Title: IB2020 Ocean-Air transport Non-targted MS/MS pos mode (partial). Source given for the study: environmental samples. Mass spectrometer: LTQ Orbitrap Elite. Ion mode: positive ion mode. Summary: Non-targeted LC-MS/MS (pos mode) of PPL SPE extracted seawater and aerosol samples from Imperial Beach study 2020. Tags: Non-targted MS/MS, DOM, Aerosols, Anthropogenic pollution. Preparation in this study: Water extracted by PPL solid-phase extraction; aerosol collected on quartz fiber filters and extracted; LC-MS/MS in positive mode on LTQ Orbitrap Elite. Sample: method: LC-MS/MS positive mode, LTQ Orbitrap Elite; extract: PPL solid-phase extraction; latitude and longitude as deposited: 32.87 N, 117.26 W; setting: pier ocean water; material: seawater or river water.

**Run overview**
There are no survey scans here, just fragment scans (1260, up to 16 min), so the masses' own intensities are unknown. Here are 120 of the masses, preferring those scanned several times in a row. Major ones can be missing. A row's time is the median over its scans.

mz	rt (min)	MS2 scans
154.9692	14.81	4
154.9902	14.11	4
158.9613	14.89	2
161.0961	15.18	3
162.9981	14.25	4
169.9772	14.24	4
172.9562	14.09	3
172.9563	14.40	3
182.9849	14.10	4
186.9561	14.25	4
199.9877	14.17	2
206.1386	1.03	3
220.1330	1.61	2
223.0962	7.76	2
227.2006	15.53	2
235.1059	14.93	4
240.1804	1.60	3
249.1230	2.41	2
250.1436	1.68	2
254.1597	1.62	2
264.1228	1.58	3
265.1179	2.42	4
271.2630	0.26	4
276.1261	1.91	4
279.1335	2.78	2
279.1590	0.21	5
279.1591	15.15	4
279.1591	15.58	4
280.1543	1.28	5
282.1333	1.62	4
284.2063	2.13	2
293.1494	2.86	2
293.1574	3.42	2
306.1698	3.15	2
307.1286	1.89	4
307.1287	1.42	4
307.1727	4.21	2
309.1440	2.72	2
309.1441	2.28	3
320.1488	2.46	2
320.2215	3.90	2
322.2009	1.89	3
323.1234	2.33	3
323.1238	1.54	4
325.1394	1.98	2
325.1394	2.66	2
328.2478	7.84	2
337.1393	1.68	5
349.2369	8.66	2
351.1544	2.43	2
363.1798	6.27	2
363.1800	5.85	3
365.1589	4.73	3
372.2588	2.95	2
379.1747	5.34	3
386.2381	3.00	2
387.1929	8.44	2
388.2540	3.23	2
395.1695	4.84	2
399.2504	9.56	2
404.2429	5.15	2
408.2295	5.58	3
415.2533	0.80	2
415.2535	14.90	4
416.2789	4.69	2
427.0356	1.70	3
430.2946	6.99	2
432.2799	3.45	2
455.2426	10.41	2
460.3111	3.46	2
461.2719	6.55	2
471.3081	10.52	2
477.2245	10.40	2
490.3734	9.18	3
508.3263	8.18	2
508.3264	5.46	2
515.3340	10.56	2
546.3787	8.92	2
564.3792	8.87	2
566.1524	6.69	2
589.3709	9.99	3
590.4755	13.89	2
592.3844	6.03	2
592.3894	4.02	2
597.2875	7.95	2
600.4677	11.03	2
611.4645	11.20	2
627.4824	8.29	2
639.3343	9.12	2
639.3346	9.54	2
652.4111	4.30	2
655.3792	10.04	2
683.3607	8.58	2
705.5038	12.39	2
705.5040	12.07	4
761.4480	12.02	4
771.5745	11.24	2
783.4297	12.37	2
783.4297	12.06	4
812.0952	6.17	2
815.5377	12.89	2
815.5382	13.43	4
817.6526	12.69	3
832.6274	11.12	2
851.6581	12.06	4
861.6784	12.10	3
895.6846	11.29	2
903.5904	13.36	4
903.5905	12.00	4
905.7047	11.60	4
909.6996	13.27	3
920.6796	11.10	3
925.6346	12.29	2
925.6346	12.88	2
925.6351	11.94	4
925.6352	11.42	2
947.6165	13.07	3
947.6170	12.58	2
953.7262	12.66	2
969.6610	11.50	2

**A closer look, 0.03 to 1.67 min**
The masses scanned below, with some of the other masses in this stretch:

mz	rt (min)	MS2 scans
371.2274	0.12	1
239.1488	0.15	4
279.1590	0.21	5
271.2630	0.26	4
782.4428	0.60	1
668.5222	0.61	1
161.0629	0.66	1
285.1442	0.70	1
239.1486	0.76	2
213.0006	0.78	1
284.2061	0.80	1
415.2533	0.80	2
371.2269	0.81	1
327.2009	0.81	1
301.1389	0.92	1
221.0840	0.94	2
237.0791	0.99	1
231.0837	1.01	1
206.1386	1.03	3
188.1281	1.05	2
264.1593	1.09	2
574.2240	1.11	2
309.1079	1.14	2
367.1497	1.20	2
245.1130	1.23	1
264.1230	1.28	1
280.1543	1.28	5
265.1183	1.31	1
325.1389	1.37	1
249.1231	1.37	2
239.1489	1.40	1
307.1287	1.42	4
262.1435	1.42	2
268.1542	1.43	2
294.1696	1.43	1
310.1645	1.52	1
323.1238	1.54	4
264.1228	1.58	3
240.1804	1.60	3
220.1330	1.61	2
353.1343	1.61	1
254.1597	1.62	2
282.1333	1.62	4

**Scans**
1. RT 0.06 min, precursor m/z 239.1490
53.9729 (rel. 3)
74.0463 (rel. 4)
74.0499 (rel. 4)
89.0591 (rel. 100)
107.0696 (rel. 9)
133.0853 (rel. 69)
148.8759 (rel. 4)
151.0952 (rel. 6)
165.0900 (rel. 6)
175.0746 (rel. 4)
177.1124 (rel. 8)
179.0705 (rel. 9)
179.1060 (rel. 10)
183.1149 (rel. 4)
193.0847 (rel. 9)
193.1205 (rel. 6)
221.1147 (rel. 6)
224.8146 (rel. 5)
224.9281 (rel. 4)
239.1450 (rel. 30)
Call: [M+H]+ of C10H22O6, probably pentaethylene glycol, OCCOCCOCCOCCOCCO. Likely class: Organooxygen compounds. A better scan would help confirm this.
Possible structures for C10H22O6 [M+H]+ (probability):
  pentaethylene glycol, OCCOCCOCCOCCOCCO (83%)
  something else (17%)
Peak formulas, by exact mass:
  239.1450: C10H23O6+ (precursor)
  151.0952: C6H15O4+ from *OCCOCCOCCO
  133.0853: C6H13O3+ from *CCOCCOCCO
  107.0696: C4H11O3+ from *OCCOCCO
  89.0591: C4H9O2+ from *CCOCCO

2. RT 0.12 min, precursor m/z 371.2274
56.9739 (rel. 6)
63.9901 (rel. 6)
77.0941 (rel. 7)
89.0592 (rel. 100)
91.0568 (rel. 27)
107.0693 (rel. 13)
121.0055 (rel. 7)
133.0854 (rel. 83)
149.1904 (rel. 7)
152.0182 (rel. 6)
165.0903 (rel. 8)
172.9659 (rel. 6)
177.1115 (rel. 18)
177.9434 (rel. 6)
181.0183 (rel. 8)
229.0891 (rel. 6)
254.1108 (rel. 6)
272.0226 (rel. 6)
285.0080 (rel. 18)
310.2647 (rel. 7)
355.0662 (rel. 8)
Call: Ion formula probably C16H35O9+. A better scan would help confirm this.
Peak formulas, by exact mass:
  177.1115: C8H17O4+
  165.0903: C10H13O2+
  133.0854: C6H13O3+
  107.0693: C4H11O3+
  89.0592: C4H9O2+

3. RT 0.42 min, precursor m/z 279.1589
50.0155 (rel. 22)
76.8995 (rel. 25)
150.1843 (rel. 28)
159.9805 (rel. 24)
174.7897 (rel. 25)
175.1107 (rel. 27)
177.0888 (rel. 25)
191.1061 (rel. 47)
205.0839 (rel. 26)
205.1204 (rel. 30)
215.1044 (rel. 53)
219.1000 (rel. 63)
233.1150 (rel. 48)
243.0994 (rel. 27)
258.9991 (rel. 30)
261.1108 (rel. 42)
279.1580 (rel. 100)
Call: Composition C16H23O4+; not identified further.

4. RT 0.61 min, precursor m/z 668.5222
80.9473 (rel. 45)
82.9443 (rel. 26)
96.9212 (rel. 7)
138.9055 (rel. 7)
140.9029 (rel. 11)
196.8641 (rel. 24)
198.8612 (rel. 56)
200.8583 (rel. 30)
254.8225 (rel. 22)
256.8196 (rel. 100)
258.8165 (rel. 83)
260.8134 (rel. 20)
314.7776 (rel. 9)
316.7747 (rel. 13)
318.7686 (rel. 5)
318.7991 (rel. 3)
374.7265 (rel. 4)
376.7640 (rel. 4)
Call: Likely inorganic or metal-containing ion.

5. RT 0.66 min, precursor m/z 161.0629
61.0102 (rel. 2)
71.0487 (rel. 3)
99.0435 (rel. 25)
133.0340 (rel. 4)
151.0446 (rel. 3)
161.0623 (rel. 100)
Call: Ion formula probably C7H13O2S+. A better scan would help confirm this.
Possible structures for C7H13O2S [M]+ (probability):
  [(E)-4-methoxy-4-oxobut-2-enyl]-dimethylsulfanium, COC(=O)C=CC[S+](C)C (7%)
  C=C(C[S+](C)C)C(=O)OC (in silico) (4%)
  CC(=O)C(=O)CC[S+](C)C (in silico) (3%)
  something else (86%)
Peak formulas, by exact mass:
  161.0623: C7H13O2S+ (precursor)
  99.0435: C5H7O2+
  71.0487: C4H7O+
  61.0102: C2H5S+

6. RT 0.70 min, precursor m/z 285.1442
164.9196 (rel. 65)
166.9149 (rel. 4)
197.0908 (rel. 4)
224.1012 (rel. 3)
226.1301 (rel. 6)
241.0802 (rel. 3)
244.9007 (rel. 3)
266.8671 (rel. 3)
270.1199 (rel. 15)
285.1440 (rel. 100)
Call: Composition C13H21N2O5+; not identified further. A better scan would help confirm this.

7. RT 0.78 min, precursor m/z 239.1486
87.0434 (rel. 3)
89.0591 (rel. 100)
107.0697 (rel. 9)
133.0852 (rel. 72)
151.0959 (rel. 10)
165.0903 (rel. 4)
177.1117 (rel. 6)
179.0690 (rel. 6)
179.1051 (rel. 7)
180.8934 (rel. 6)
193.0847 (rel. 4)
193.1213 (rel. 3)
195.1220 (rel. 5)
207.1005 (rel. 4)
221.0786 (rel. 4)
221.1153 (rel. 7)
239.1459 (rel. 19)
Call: Likely pentaethylene glycol, OCCOCCOCCOCCOCCO or a close isomer (C10H22O6, [M+H]+). Likely class: Organooxygen compounds.
Possible structures for C10H22O6 [M+H]+ (probability):
  pentaethylene glycol, OCCOCCOCCOCCOCCO (49%)
  something else (51%)
Peak formulas, by exact mass:
  239.1459: C10H23O6+ (precursor)
  195.1220: C8H19O5+
  177.1117: C8H17O4+
  151.0959: C6H15O4+
  133.0852: C6H13O3+
  107.0697: C4H11O3+
  89.0591: C4H9O2+

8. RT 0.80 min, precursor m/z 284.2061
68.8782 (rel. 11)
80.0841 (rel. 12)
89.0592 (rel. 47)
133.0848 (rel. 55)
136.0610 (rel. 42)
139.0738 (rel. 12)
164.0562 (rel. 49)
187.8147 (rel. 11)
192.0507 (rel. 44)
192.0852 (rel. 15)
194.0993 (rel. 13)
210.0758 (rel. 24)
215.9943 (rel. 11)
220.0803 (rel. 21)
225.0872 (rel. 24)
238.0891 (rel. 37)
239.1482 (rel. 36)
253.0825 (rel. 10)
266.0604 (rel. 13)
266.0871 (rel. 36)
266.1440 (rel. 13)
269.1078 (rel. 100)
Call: Composition C12H30NO6+; not identified further. A better scan would help confirm this.

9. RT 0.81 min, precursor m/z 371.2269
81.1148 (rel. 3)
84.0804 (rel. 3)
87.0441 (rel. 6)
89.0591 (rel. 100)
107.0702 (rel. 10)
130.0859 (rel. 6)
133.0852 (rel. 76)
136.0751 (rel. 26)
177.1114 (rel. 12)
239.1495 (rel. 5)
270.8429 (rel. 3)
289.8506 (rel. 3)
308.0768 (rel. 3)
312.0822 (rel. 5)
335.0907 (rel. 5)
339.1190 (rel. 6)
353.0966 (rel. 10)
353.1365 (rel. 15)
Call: Tentatively Octaethylene glycol, OCCOCCOCCOCCOCCOCCOCCOCCO (C16H34O9, [M+H]+). A better scan would help confirm this.
Possible structures for C16H34O9 [M+H]+ (probability):
  Octaethylene glycol, OCCOCCOCCOCCOCCOCCOCCOCCO (70%)
  something else (30%)
Peak formulas, by exact mass:
  177.1114: C8H17O4+
  133.0852: C6H13O3+
  107.0702: C4H11O3+
  89.0591: C4H9O2+
  87.0441: C4H7O2+

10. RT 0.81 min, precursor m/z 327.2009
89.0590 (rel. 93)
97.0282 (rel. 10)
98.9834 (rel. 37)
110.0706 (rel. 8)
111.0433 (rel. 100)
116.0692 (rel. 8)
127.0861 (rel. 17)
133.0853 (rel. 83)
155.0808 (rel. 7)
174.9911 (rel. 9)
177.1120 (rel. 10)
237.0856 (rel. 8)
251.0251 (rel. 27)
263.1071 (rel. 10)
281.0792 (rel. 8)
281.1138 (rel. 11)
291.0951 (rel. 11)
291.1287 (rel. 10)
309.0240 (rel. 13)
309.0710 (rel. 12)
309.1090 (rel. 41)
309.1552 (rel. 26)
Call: [M+H]+ of C14H30O8, probably heptaethylene glycol, OCCOCCOCCOCCOCCOCCOCCO. Likely class: Organooxygen compounds.
Possible structures for C14H30O8 [M+H]+ (probability):
  heptaethylene glycol, OCCOCCOCCOCCOCCOCCOCCO (73%)
  something else (27%)
Peak formulas, by exact mass:
  177.1120: C8H17O4+ from *CCOCCOCCOCCO
  133.0853: C6H13O3+ from *CCOCCOCCO
  111.0433: C6H7O2+
  97.0282: C5H5O2+
  89.0590: C4H9O2+ from *CCOCCO

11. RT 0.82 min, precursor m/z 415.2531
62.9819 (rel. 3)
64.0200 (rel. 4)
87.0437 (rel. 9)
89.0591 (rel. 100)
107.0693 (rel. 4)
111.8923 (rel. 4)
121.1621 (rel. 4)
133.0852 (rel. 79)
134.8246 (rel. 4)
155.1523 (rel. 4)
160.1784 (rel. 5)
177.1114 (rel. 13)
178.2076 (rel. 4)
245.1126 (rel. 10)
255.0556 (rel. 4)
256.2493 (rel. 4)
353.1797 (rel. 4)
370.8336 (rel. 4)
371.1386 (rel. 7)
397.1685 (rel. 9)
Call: Ranked ion formulas (unconfirmed): C18H39O10+, score 0.68. The first would be C18H38O10 as [M+H]+. Assuming C18H39O10+: peaks explained: 353.1797 C15H29O9+, 177.1114 C8H17O4+, 133.0852 C6H13O3+, 107.0693 C4H11O3+, 89.0591 C4H9O2+, 87.0437 C4H7O2+. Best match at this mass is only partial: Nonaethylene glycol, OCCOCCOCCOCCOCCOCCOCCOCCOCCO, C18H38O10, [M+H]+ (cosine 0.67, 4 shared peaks).

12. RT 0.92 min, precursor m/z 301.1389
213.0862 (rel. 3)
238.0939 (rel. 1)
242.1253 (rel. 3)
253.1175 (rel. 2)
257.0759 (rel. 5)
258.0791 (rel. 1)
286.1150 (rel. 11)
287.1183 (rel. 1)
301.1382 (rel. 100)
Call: Ion C13H21N2O6+, likely [M+H]+ of C13H20N2O6; structure open. Likely class: Carboxylic acids and derivatives.
Peak formulas, by exact mass:
  301.1382: C13H21N2O6+ (precursor)
  286.1150: C12H18N2O6+•
  257.0759: C10H13N2O6+
  253.1175: C12H17N2O4+
  242.1253: C11H18N2O4+•
  213.0862: C9H13N2O4+

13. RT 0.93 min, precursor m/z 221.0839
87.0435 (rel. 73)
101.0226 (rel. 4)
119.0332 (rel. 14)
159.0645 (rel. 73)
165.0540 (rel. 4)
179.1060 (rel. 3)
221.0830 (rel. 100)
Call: Ion formula probably C9H17O4S+.
Possible structures for C9H17O4S [M]+ (probability):
  COC(=O)CC(=O)OCCC[S+](C)C (in silico) (10%)
  C[S+](C)CCCOC(=O)CCC(=O)O (in silico) (3%)
  something else (87%)
Peak formulas, by exact mass:
  221.0830: C9H17O4S+ (precursor)
  159.0645: C7H11O4+
  119.0332: C4H7O4+
  101.0226: C4H5O3+
  87.0435: C4H7O2+

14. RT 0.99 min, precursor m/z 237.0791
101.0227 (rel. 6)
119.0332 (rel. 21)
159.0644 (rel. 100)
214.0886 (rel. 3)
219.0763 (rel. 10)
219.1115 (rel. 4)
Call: Ranked ion formulas (unconfirmed): C9H17O5S+, score 0.65. The first would be C9H16O5S as [M+H]+. Assuming C9H17O5S+: assigned product ions: 159.0644 C7H11O4+, 119.0332 C4H7O4+, 101.0227 C4H5O3+.

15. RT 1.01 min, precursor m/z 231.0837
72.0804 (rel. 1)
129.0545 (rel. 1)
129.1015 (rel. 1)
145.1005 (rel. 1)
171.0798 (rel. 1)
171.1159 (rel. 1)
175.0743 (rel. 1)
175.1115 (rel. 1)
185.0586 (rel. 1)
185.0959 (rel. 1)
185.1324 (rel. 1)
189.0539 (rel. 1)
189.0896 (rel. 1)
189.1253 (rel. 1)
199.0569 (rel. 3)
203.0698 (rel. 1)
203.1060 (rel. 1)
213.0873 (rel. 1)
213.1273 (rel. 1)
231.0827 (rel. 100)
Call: Losses from the precursor: CH4O to 199.0569. Fragments with one fitting formula: 171.1159 C13H15+, 145.1005 C11H13+, 72.0804 C4H10N+.

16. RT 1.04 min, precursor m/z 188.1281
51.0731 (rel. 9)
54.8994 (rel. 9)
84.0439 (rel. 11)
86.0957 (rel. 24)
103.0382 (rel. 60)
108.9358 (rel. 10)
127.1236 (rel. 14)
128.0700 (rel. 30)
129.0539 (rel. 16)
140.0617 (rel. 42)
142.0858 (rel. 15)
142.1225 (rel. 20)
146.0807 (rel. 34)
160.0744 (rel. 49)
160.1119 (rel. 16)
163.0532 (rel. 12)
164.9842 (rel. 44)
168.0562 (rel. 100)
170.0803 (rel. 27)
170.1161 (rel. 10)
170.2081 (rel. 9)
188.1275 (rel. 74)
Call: Ion formula probably C9H18NO3+.

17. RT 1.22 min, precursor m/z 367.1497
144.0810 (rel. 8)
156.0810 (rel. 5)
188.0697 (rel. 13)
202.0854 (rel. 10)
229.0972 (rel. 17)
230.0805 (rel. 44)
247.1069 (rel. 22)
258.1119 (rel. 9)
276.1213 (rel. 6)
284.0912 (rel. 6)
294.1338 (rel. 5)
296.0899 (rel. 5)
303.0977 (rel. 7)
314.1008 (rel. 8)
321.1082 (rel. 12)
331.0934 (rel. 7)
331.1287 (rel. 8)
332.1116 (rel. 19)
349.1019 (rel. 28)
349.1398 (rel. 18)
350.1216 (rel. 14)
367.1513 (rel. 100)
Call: Losses from the precursor: NH3 to 350.1216, H2O + NH3 to 332.1116.

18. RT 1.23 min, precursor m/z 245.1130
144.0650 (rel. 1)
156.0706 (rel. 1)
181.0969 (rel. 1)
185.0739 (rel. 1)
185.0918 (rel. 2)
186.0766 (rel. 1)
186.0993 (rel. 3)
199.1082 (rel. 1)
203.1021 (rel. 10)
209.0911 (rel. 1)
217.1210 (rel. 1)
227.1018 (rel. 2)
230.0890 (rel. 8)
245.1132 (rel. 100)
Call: [M+H]+ of C10H16N2O5, probably palythine, COC1C(=N)CC(O)(CO)CC1=NCC(=O)O. Likely class: Carboxylic acids and derivatives.
Possible structures for C10H16N2O5 [M+H]+ (probability):
  palythine, COC1C(=N)CC(O)(CO)CC1=NCC(=O)O (81%)
  something else (19%)
Peak formulas, by exact mass:
  245.1132: C10H17N2O5+ (precursor)
  230.0890: C9H14N2O5+•
  227.1018: C10H15N2O4+
  209.0911: C10H13N2O3+
  203.1021: C8H15N2O4+
  185.0918: C8H13N2O3+ from *N=C1CC(O)(CO)CC(=N)C1OC
  181.0969: C9H13N2O2+
  144.0650: C6H10NO3+

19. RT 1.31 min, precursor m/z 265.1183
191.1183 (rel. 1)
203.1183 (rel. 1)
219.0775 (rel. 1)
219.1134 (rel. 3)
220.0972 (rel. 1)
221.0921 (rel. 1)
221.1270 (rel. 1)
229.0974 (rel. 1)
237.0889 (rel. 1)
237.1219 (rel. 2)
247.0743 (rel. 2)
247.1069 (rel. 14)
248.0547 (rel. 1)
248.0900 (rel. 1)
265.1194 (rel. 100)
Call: Losses from the precursor: H2O to 247.1069, CO to 237.1219, CO2 to 221.1270. Ranked ion formulas (unconfirmed): C13H17N2O4+, score 0.98. The first would be C13H16N2O4 as [M+H]+. Assuming C13H17N2O4+: assigned ions: 248.0900 C13H14NO4+, 247.1069 C13H15N2O3+, 237.1219 C12H17N2O3+, 221.1270 C12H17N2O2+.

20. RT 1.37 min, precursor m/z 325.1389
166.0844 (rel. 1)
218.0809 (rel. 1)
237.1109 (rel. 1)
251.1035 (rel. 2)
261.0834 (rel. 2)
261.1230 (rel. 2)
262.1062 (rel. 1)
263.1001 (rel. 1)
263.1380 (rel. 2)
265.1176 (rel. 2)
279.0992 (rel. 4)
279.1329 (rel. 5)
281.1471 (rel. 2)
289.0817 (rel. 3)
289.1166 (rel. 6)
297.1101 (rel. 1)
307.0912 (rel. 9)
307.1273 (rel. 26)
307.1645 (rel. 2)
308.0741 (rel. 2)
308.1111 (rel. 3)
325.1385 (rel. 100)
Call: Ion C15H21N2O6+, likely [M+H]+ of C15H20N2O6; structure open.
Peak formulas, by exact mass:
  325.1385: C15H21N2O6+ (precursor)
  308.1111: C15H18NO6+
  307.1273: C15H19N2O5+
  289.1166: C15H17N2O4+
  279.1329: C14H19N2O4+
  265.1176: C13H17N2O4+
  263.1380: C14H19N2O3+
  262.1062: C14H16NO4+
  261.1230: C14H17N2O3+
  237.1109: C13H17O4+
  218.0809: C12H12NO3+
  166.0844: C9H12NO2+

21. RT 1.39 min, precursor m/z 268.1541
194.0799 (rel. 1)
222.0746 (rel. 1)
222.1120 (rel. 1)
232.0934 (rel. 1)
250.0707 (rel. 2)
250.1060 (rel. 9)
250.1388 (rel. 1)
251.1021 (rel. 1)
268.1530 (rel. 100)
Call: Composition C14H22NO4+; not identified further. A better scan would help confirm this.

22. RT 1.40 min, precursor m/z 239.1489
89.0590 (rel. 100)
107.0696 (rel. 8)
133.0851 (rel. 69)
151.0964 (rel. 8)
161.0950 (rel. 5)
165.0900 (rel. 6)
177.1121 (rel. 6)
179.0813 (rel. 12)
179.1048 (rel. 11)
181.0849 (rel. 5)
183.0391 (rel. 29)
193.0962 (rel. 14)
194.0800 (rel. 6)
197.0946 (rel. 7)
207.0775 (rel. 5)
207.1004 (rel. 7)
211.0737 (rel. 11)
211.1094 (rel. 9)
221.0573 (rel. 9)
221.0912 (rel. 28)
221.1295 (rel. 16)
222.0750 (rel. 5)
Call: [M+H]+ of C10H22O6; a weak lead is pentaethylene glycol, OCCOCCOCCOCCOCCO or something close to it.
Possible structures for C10H22O6 [M+H]+ (probability):
  pentaethylene glycol, OCCOCCOCCOCCOCCO (43%)
  something else (57%)
Peak formulas, by exact mass:
  177.1121: C8H17O4+
  151.0964: C6H15O4+
  133.0851: C6H13O3+
  107.0696: C4H11O3+
  89.0590: C4H9O2+

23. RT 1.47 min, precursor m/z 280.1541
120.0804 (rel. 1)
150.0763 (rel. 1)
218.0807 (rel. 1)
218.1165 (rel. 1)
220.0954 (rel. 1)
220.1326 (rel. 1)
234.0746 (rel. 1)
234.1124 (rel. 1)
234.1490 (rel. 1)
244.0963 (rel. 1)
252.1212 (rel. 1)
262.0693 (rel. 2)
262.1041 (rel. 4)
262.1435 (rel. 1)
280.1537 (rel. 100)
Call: Ion formula probably C15H22NO4+. A better scan would help confirm this.

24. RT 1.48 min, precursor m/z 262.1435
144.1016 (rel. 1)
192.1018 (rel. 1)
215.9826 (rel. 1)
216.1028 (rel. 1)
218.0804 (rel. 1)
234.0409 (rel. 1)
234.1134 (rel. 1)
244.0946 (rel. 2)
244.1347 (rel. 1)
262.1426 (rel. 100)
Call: Ion formula probably C15H20NO3+.

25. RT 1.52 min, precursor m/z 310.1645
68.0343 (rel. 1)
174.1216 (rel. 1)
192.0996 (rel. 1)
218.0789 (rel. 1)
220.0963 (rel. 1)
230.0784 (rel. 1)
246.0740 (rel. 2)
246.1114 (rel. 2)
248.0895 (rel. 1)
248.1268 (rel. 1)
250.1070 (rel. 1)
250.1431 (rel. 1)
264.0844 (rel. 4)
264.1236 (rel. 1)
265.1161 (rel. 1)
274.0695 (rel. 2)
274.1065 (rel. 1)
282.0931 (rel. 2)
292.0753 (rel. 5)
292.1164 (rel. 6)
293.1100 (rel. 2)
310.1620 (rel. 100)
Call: Losses from the precursor: C2H4O2 to 250.1431.

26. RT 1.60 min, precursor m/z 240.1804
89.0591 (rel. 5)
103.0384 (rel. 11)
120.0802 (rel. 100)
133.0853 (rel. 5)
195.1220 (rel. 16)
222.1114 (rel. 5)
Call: Composition C10H26NO5+; not identified further. Likely class: Organooxygen compounds. A better scan would help confirm this.
Peak formulas, by exact mass:
  195.1220: C8H19O5+
  103.0384: C4H7O3+
  89.0591: C4H9O2+

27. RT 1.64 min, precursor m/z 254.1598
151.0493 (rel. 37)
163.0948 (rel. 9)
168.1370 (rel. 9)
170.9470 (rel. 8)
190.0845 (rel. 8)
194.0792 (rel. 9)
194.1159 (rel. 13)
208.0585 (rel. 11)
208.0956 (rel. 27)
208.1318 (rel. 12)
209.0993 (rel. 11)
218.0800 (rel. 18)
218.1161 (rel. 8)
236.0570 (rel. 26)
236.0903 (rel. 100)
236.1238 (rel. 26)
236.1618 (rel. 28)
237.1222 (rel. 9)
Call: Composition C10H24NO6+; not identified further. A better scan would help confirm this.

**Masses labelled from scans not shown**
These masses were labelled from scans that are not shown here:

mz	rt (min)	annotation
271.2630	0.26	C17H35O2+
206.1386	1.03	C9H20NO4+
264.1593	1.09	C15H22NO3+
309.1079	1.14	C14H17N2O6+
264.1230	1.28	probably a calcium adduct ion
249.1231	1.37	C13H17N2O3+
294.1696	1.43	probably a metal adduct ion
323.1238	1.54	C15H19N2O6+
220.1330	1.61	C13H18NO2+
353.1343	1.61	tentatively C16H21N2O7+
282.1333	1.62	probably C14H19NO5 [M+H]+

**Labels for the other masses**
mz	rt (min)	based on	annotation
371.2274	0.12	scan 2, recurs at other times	tentatively C16H35O9+ (perhaps background, or a peak's tail)
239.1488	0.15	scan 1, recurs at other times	likely pentaethylene glycol, C10H22O6 [M+H]+, usually a lab contaminant (perhaps background, or a peak's tail)
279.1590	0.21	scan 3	probably C16H23O4+
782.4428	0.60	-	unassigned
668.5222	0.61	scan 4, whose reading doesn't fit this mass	unassigned
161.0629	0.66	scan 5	tentatively C7H13O2S+
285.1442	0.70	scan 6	probably C13H21N2O5+
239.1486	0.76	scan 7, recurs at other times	likely pentaethylene glycol or an isomer, C10H22O6 [M+H]+, usually a lab contaminant (perhaps background, or a peak's tail)
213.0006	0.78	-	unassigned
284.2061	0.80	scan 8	probably C12H30NO6+
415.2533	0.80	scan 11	unassigned
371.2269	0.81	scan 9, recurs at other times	tentatively Octaethylene glycol, C16H34O9 [M+H]+, usually a lab contaminant (perhaps background, or a peak's tail)
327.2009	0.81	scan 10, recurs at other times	likely heptaethylene glycol, C14H30O8 [M+H]+, usually a lab contaminant (perhaps background, or a peak's tail)
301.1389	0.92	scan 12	probably C13H20N2O6 [M+H]+
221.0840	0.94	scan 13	tentatively C9H17O4S+
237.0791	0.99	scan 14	unassigned
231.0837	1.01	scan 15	unassigned
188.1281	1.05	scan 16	tentatively C9H18NO3+
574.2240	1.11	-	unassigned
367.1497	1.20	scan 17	unassigned
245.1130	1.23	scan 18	likely palythine, C10H16N2O5 [M+H]+
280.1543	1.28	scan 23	tentatively C15H22NO4+
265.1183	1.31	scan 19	unassigned
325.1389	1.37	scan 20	probably C15H20N2O6 [M+H]+
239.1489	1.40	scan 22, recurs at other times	tentatively pentaethylene glycol or an isomer, C10H22O6 [M+H]+, usually a lab contaminant (perhaps background, or a peak's tail)
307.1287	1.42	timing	probably [M+H-H2O]+ of the molecule that gives 325.1389 (C15H20N2O6)
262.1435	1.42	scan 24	tentatively C15H20NO3+
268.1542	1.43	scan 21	probably C14H22NO4+
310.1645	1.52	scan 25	unassigned
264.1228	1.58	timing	probably [M+H-H2O]+ of the molecule that gives 282.1333 (C14H19NO5)
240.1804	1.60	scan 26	probably C10H26NO5+, in a PEG-type series, so probably a contaminant
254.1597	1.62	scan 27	probably C10H24NO6+

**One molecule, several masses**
- At 1.37 min, 2 masses probably come from one molecule, C15H20N2O6: 325.1389 [M+H]+ and 307.1287 [M+H-H2O]+.
- At 1.62 min, 2 masses probably come from one molecule, C14H19NO5: 282.1333 [M+H]+ and 264.1228 [M+H-H2O]+.